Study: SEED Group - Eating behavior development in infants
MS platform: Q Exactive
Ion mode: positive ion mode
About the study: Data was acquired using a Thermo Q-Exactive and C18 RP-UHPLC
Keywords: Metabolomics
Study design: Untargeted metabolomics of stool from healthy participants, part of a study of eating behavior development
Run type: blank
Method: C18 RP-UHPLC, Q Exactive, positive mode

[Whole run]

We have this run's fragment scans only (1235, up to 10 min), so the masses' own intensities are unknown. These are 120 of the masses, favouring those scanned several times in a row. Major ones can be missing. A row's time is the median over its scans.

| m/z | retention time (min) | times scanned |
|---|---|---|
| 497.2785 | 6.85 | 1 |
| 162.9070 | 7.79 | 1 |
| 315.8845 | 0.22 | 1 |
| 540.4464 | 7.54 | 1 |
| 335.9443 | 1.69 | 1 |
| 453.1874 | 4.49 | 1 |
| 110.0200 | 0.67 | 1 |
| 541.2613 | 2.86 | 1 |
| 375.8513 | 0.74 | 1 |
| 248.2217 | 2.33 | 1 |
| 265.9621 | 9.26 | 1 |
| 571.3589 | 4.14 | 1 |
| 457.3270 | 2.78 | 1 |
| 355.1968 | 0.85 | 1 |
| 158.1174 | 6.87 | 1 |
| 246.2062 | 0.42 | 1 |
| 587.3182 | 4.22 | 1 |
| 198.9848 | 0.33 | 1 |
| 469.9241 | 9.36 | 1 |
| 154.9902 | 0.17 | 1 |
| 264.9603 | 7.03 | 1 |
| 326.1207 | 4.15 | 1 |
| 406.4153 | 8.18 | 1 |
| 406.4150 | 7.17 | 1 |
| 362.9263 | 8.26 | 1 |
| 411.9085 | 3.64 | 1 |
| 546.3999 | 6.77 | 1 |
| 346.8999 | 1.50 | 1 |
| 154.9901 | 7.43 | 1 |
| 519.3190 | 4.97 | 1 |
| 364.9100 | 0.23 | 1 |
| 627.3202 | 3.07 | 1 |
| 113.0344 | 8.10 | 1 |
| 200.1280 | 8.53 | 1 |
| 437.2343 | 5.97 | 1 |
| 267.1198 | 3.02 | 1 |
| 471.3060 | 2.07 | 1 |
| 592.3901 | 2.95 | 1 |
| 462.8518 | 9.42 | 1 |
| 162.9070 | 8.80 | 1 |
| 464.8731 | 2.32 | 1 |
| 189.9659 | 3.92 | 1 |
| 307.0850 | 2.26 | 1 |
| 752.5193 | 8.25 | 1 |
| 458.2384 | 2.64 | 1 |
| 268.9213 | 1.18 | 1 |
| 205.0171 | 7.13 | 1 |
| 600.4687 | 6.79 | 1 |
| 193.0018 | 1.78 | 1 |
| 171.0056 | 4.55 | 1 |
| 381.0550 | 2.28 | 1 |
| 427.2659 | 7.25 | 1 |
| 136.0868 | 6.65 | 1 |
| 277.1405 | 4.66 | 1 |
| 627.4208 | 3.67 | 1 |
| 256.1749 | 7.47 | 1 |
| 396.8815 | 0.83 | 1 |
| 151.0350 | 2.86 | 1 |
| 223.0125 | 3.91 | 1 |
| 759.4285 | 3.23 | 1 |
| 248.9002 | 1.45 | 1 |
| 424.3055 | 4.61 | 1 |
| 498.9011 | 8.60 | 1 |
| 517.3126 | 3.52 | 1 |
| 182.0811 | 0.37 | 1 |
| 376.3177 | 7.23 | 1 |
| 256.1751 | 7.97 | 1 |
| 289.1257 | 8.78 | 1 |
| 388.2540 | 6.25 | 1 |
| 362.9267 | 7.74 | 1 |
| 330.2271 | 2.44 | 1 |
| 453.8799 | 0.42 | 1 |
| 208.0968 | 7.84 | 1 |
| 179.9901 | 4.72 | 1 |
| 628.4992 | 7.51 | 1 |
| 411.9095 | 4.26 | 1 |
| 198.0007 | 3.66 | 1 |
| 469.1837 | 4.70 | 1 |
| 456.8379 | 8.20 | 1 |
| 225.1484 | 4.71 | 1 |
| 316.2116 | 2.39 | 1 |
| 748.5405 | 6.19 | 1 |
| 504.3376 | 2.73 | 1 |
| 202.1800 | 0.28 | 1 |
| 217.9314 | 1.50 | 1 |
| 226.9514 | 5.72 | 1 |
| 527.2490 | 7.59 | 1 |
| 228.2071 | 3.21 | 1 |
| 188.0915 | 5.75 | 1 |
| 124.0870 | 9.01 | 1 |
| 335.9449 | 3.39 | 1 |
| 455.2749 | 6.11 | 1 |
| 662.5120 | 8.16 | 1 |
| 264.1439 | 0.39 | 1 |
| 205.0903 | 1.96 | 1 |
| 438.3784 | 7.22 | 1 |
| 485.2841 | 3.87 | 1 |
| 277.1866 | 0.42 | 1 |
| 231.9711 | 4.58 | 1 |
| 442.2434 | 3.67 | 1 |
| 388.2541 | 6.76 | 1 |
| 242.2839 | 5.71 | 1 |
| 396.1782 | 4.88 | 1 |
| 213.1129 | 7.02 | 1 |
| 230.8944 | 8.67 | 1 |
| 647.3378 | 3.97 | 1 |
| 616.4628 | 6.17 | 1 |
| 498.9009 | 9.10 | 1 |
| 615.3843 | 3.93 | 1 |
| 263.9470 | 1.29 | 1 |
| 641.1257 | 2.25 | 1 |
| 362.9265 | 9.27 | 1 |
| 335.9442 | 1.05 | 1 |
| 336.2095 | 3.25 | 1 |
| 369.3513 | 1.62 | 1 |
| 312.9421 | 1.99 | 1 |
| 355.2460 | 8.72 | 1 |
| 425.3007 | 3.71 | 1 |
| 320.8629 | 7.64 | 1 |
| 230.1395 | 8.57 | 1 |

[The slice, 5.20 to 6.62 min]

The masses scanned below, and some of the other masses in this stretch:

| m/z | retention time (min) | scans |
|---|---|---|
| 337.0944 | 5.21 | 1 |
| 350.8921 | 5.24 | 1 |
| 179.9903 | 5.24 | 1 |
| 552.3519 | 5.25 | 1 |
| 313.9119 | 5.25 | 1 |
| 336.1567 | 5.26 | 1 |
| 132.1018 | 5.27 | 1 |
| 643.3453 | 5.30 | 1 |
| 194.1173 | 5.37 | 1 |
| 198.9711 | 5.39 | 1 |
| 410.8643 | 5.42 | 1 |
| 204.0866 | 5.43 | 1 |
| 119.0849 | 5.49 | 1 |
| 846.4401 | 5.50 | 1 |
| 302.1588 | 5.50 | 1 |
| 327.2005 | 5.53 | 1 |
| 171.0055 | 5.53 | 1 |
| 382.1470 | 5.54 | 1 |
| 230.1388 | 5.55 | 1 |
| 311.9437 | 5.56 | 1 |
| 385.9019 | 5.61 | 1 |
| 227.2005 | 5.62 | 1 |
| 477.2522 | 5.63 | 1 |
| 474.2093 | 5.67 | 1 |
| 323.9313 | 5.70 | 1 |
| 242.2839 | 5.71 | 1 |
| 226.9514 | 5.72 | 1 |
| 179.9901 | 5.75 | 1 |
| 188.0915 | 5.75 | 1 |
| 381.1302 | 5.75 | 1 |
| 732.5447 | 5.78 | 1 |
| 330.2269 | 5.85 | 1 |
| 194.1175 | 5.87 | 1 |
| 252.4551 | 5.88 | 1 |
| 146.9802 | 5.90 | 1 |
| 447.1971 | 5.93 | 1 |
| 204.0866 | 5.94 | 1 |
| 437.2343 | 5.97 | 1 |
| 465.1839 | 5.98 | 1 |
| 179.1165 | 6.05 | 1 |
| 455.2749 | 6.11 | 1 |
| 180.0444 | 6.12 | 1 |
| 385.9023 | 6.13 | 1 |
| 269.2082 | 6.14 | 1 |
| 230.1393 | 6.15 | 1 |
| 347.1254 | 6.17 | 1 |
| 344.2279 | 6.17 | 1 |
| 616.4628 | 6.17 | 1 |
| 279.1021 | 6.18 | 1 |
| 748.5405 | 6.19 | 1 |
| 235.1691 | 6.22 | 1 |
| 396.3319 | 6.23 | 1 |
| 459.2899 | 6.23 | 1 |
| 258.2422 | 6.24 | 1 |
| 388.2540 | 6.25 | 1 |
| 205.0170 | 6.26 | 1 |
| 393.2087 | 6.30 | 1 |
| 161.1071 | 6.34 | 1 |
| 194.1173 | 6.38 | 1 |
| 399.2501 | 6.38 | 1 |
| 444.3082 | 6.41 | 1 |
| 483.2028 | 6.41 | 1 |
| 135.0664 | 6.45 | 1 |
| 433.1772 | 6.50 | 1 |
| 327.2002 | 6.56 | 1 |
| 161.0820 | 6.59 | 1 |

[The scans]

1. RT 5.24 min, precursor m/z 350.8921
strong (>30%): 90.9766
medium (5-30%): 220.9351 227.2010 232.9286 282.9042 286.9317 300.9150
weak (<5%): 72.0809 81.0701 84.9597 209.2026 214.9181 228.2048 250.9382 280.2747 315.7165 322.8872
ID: Likely inorganic or metal-containing ion. (p = 0.80)

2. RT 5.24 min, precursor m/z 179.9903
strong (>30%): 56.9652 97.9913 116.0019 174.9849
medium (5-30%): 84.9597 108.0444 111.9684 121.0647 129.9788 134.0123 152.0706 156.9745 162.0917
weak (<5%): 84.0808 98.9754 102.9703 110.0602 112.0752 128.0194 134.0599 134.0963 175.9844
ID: Likely calcium adduct ion: CaC5H6N3S+. (p = 0.62)

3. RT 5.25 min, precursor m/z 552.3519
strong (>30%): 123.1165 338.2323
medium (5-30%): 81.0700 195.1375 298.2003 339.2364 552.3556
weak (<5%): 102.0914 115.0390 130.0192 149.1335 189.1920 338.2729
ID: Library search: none. No confident formula. Small ions: 123.1165 C9H15+, 81.0700 C6H9+.

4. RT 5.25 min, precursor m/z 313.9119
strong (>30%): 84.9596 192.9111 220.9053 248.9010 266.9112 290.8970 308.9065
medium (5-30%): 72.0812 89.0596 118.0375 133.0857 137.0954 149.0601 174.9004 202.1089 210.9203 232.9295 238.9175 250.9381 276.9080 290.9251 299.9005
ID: Likely inorganic or metal-containing ion. (p = 0.80)

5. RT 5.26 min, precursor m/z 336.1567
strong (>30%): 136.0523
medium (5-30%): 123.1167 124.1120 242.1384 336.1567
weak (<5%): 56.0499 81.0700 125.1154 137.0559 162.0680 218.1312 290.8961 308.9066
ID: Tentative composition C15H27ClNO5+. (p = 0.50).
Ranked candidates for C15H26ClNO5 [M+H]+:
- CC1(C)CC(OC(=O)CCC(=O)O)CC(C)(C)N1OCCCl (in silico) 0.15
- not listed 0.85

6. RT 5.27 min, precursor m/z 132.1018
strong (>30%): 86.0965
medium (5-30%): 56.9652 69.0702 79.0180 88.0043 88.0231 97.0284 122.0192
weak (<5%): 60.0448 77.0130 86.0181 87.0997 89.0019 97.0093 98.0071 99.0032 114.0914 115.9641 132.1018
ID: Tentatively Leucine, CC(C)CC(N)C(=O)O or a related isomer (C6H13NO2, [M+H]+). (p = 0.50) Likely class: Carboxylic acids and derivatives.

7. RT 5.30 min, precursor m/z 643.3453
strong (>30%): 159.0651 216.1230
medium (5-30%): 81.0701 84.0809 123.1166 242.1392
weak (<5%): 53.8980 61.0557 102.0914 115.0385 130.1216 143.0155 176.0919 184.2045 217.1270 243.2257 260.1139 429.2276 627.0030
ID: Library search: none. No confident formula. Small ions: 159.0651 C7H11O4+, 123.1166 C9H15+, 84.0809 C5H10N+, 81.0701 C6H9+.

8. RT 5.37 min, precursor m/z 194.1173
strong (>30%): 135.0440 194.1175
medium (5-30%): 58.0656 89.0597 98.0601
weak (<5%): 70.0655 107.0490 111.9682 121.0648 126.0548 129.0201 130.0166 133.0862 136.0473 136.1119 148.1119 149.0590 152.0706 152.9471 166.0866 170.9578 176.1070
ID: Peaks explained: 135.0440 C8H7O2+, 58.0656 C3H8N+. The ion is C11H16NO2+. (p = 0.99)

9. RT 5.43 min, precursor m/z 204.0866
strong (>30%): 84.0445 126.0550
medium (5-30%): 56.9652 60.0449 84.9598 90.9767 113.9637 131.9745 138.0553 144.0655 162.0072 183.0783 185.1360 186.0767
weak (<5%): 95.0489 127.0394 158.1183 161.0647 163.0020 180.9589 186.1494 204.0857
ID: The ion is C8H14NO5+. (p = 1.00)

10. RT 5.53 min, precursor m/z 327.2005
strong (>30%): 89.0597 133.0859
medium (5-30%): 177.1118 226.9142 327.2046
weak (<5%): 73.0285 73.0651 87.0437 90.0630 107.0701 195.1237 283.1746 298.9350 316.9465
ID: Assigned product ions: 177.1118 C8H17O4+, 133.0859 C6H13O3+, 89.0597 C4H9O2+. [M+H]+ of C14H30O8: heptaethylene glycol, OCCOCCOCCOCCOCCOCCOCCO. (p = 0.98).
Ranked candidates for C14H30O8 [M+H]+:
- heptaethylene glycol, OCCOCCOCCOCCOCCOCCOCCO 0.98
- not listed 0.02

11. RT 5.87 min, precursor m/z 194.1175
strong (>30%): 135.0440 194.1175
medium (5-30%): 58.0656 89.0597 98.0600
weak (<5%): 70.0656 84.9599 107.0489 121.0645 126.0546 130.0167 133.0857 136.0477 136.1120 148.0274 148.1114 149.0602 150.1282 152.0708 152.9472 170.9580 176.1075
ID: The ion is C11H16NO2+. (p = 0.99).
Ranked candidates for C11H16NO2 [M]+:
- C[N+](C)(C)CC(=O)c1ccc(O)cc1 (in silico) 0.06
- (4-carboxyphenyl)methyl-trimethylazanium, C[N+](C)(C)Cc1ccc(C(=O)O)cc1 0.04
- not listed 0.90

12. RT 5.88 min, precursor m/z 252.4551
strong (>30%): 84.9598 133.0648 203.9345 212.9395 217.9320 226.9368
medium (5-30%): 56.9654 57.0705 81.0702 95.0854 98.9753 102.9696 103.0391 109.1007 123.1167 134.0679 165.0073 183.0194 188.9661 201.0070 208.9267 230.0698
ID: Likely inorganic or metal-containing ion. (p = 0.80)

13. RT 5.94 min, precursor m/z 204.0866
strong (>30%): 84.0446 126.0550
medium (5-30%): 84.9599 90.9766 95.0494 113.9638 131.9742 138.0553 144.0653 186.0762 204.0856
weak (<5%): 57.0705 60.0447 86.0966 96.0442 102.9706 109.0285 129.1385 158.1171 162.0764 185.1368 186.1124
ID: Assigned ions: 126.0550 C6H8NO2+, 84.0446 C4H6NO+. The ion is C8H14NO5+. (p = 1.00) Likely class: Organooxygen compounds.

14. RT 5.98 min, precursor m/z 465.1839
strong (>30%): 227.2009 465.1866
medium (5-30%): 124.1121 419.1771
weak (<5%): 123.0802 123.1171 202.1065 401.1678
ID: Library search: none. Candidate ion formulas, none certain: C17H29N4O11+, score 0.10. Mass differences fit CH2O2 + H2O to 401.1678. Small ions: 124.1121 C8H14N+, 123.1171 C9H15+, 123.0802 C8H11O+.

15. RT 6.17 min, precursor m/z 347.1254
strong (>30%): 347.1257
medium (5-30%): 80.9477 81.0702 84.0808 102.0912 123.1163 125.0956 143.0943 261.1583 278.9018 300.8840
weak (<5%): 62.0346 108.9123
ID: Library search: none. No confident formula. Small ions: 125.0956 C8H13O+, 102.0912 C5H12NO+, 84.0808 C5H10N+, 81.0702 C6H9+.

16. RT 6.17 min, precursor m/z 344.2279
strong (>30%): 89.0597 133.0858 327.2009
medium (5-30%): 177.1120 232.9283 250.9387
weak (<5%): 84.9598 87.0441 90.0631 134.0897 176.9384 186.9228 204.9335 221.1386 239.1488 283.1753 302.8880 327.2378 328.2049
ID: [M+NH4]+ of C14H30O8: heptaethylene glycol, OCCOCCOCCOCCOCCOCCOCCO. (p = 0.96).
Ranked candidates for C14H30O8 [M+NH4]+:
- heptaethylene glycol, OCCOCCOCCOCCOCCOCCOCCO 0.96
- not listed 0.04

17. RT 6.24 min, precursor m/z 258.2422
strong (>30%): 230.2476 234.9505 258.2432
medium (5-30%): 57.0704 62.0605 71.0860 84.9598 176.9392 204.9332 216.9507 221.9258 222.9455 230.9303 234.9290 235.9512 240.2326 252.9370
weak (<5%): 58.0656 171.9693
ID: The ion is C15H32NO2+. This scan alone may not settle the call. Some main peaks are unassigned, so the spectrum may be mixed.

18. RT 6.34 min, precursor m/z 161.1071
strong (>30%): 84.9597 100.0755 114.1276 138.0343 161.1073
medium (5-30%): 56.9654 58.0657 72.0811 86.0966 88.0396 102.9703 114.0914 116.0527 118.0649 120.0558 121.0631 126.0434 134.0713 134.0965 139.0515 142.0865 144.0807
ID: Tentative composition C10H13N2+. This spectrum alone may not be enough to confirm it. Some main peaks are unassigned, so the spectrum may be mixed.

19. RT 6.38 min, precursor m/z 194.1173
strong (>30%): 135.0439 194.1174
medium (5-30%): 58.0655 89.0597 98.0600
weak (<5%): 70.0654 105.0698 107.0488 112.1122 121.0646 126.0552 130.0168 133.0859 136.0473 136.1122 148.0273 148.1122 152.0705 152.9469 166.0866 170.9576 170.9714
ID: Assigned product ions: 152.0705 C8H10NO2+, 135.0439 C8H7O2+, 107.0488 C7H7O+, 98.0600 C5H8NO+, 58.0655 C3H8N+. The ion is C11H16NO2+. (p = 0.99).
Ranked candidates for C11H16NO2 [M]+:
- C[N+](C)(C)CC(=O)c1ccc(O)cc1 (in silico) 0.06
- (4-carboxyphenyl)methyl-trimethylazanium, C[N+](C)(C)Cc1ccc(C(=O)O)cc1 0.04
- not listed 0.90

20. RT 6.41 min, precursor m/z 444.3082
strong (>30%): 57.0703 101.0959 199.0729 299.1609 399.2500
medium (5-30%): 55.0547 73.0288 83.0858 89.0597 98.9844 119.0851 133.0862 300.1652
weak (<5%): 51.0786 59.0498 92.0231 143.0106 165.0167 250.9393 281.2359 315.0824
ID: Fragments: 399.2500 C18H40O7P+, 299.1609 C12H28O6P+, 199.0729 C6H16O5P+. Ion C20H47NO7P+, likely [M+NH4]+ of C20H43O7P; structure open. (p = 0.86)

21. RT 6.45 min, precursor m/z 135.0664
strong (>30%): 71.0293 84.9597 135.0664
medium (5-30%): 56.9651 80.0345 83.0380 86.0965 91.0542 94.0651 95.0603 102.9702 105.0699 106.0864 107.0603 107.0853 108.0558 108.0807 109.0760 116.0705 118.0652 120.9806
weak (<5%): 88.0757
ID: Fragments: 108.0558 C5H6N3+, 95.0603 C5H7N2+. Tentative composition C6H7N4+.

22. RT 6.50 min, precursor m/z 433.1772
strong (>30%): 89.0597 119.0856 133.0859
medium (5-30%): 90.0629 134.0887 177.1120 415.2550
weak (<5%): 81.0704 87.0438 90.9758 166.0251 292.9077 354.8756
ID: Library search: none. Candidate ion formulas, none certain: C23H30O6P+, score 0.57; C24H30ClO5+, score 0.08. If right, neutral C23H29O6P, [M+H]+. Under C23H30O6P+: assigned ions: 119.0856 C9H11+, 87.0438 C4H7O2+.

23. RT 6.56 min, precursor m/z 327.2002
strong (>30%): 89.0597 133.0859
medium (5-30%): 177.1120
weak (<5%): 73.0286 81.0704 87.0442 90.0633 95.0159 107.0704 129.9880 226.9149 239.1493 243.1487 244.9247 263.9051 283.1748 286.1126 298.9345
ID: [M+H]+ of C14H30O8: heptaethylene glycol, OCCOCCOCCOCCOCCOCCOCCO. (p = 0.98). Likely class: Organooxygen compounds.
Ranked candidates for C14H30O8 [M+H]+:
- heptaethylene glycol, OCCOCCOCCOCCOCCOCCOCCO 0.98
- not listed 0.02

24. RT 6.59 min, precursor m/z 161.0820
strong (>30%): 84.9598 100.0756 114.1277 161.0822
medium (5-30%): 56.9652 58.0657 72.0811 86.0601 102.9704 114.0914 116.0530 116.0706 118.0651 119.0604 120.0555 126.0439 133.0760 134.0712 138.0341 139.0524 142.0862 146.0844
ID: Tentative composition C8H9N4+. This spectrum alone may not be enough to confirm it.

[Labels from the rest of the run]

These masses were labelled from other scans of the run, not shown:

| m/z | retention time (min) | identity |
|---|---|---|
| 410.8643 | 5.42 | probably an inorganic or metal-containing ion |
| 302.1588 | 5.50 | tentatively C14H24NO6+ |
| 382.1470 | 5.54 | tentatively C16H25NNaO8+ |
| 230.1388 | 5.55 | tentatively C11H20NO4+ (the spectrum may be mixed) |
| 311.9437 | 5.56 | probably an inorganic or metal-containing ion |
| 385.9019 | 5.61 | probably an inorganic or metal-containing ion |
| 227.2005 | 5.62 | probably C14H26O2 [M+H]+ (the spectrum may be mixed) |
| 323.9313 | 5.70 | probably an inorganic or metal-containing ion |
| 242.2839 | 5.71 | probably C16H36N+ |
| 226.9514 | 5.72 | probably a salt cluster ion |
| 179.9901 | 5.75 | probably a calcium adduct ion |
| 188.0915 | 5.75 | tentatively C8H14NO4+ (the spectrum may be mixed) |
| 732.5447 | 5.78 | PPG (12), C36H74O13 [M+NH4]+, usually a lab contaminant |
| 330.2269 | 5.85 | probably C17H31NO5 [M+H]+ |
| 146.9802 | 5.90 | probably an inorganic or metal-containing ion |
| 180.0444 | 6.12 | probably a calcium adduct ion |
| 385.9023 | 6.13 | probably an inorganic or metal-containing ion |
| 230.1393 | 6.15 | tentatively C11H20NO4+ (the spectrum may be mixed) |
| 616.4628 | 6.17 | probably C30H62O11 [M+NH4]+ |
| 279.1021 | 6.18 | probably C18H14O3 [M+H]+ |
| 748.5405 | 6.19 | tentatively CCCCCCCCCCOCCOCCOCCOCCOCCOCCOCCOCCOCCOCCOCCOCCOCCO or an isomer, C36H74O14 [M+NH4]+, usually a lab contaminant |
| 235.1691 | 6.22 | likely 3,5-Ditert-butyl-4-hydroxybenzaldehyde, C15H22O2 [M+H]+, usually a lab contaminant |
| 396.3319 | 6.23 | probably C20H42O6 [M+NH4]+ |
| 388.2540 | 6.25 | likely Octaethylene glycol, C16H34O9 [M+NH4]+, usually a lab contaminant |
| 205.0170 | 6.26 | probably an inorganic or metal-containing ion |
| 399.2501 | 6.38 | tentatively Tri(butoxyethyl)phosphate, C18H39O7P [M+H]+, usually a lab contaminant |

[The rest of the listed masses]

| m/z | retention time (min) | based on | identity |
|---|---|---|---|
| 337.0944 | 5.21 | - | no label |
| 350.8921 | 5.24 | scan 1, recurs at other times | probably an inorganic or metal-containing ion (perhaps background, or a peak's tail) |
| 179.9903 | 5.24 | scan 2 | probably a calcium adduct ion |
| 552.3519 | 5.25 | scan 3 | no label |
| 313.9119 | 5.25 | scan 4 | probably an inorganic or metal-containing ion |
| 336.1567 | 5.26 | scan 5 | tentatively C15H27ClNO5+ |
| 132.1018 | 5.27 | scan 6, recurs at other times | tentatively Leucine or an isomer, C6H13NO2 [M+H]+ (perhaps background, or a peak's tail) |
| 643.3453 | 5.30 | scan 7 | no label |
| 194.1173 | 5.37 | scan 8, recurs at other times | C11H16NO2+ (perhaps background, or a peak's tail) |
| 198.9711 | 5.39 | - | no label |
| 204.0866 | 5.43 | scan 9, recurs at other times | C8H14NO5+ (perhaps background, or a peak's tail) |
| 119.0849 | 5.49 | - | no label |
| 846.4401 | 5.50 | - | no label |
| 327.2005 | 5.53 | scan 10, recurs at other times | heptaethylene glycol, C14H30O8 [M+H]+, usually a lab contaminant (perhaps background, or a peak's tail) |
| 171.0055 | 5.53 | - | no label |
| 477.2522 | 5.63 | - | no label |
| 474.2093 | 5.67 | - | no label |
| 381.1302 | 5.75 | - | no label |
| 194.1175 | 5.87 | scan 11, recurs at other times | C11H16NO2+ (perhaps background, or a peak's tail) |
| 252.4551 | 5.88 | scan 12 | probably an inorganic or metal-containing ion |
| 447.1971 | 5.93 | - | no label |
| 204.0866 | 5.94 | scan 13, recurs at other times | C8H14NO5+ (perhaps background, or a peak's tail) |
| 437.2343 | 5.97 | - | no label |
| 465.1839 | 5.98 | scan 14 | no label |
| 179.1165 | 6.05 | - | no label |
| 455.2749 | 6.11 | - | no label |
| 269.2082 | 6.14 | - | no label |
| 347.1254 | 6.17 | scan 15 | no label |
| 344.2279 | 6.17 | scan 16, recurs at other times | heptaethylene glycol, C14H30O8 [M+NH4]+, usually a lab contaminant (perhaps background, or a peak's tail) |
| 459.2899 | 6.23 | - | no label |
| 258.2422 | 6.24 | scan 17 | probably C15H32NO2+ (the spectrum may be mixed) |
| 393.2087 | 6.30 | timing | probably [M+Na]+ of the molecule that gives 388.2540 (likely Octaethylene glycol), usually a lab contaminant |
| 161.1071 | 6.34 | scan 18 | tentatively C10H13N2+ (the spectrum may be mixed) |
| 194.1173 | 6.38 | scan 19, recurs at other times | C11H16NO2+ (perhaps background, or a peak's tail) |
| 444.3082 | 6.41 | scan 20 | probably C20H43O7P [M+NH4]+ |
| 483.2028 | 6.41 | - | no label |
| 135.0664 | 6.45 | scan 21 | tentatively C6H7N4+ |
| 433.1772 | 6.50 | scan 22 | no label |
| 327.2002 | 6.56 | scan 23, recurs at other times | heptaethylene glycol, C14H30O8 [M+H]+, usually a lab contaminant (perhaps background, or a peak's tail) |
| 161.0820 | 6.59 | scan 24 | tentatively C8H9N4+ |

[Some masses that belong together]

- At 6.25 min, 2 masses probably come from one molecule, likely Octaethylene glycol (C16H34O9), usually a lab contaminant: 388.2540 [M+NH4]+ and 393.2087 [M+Na]+.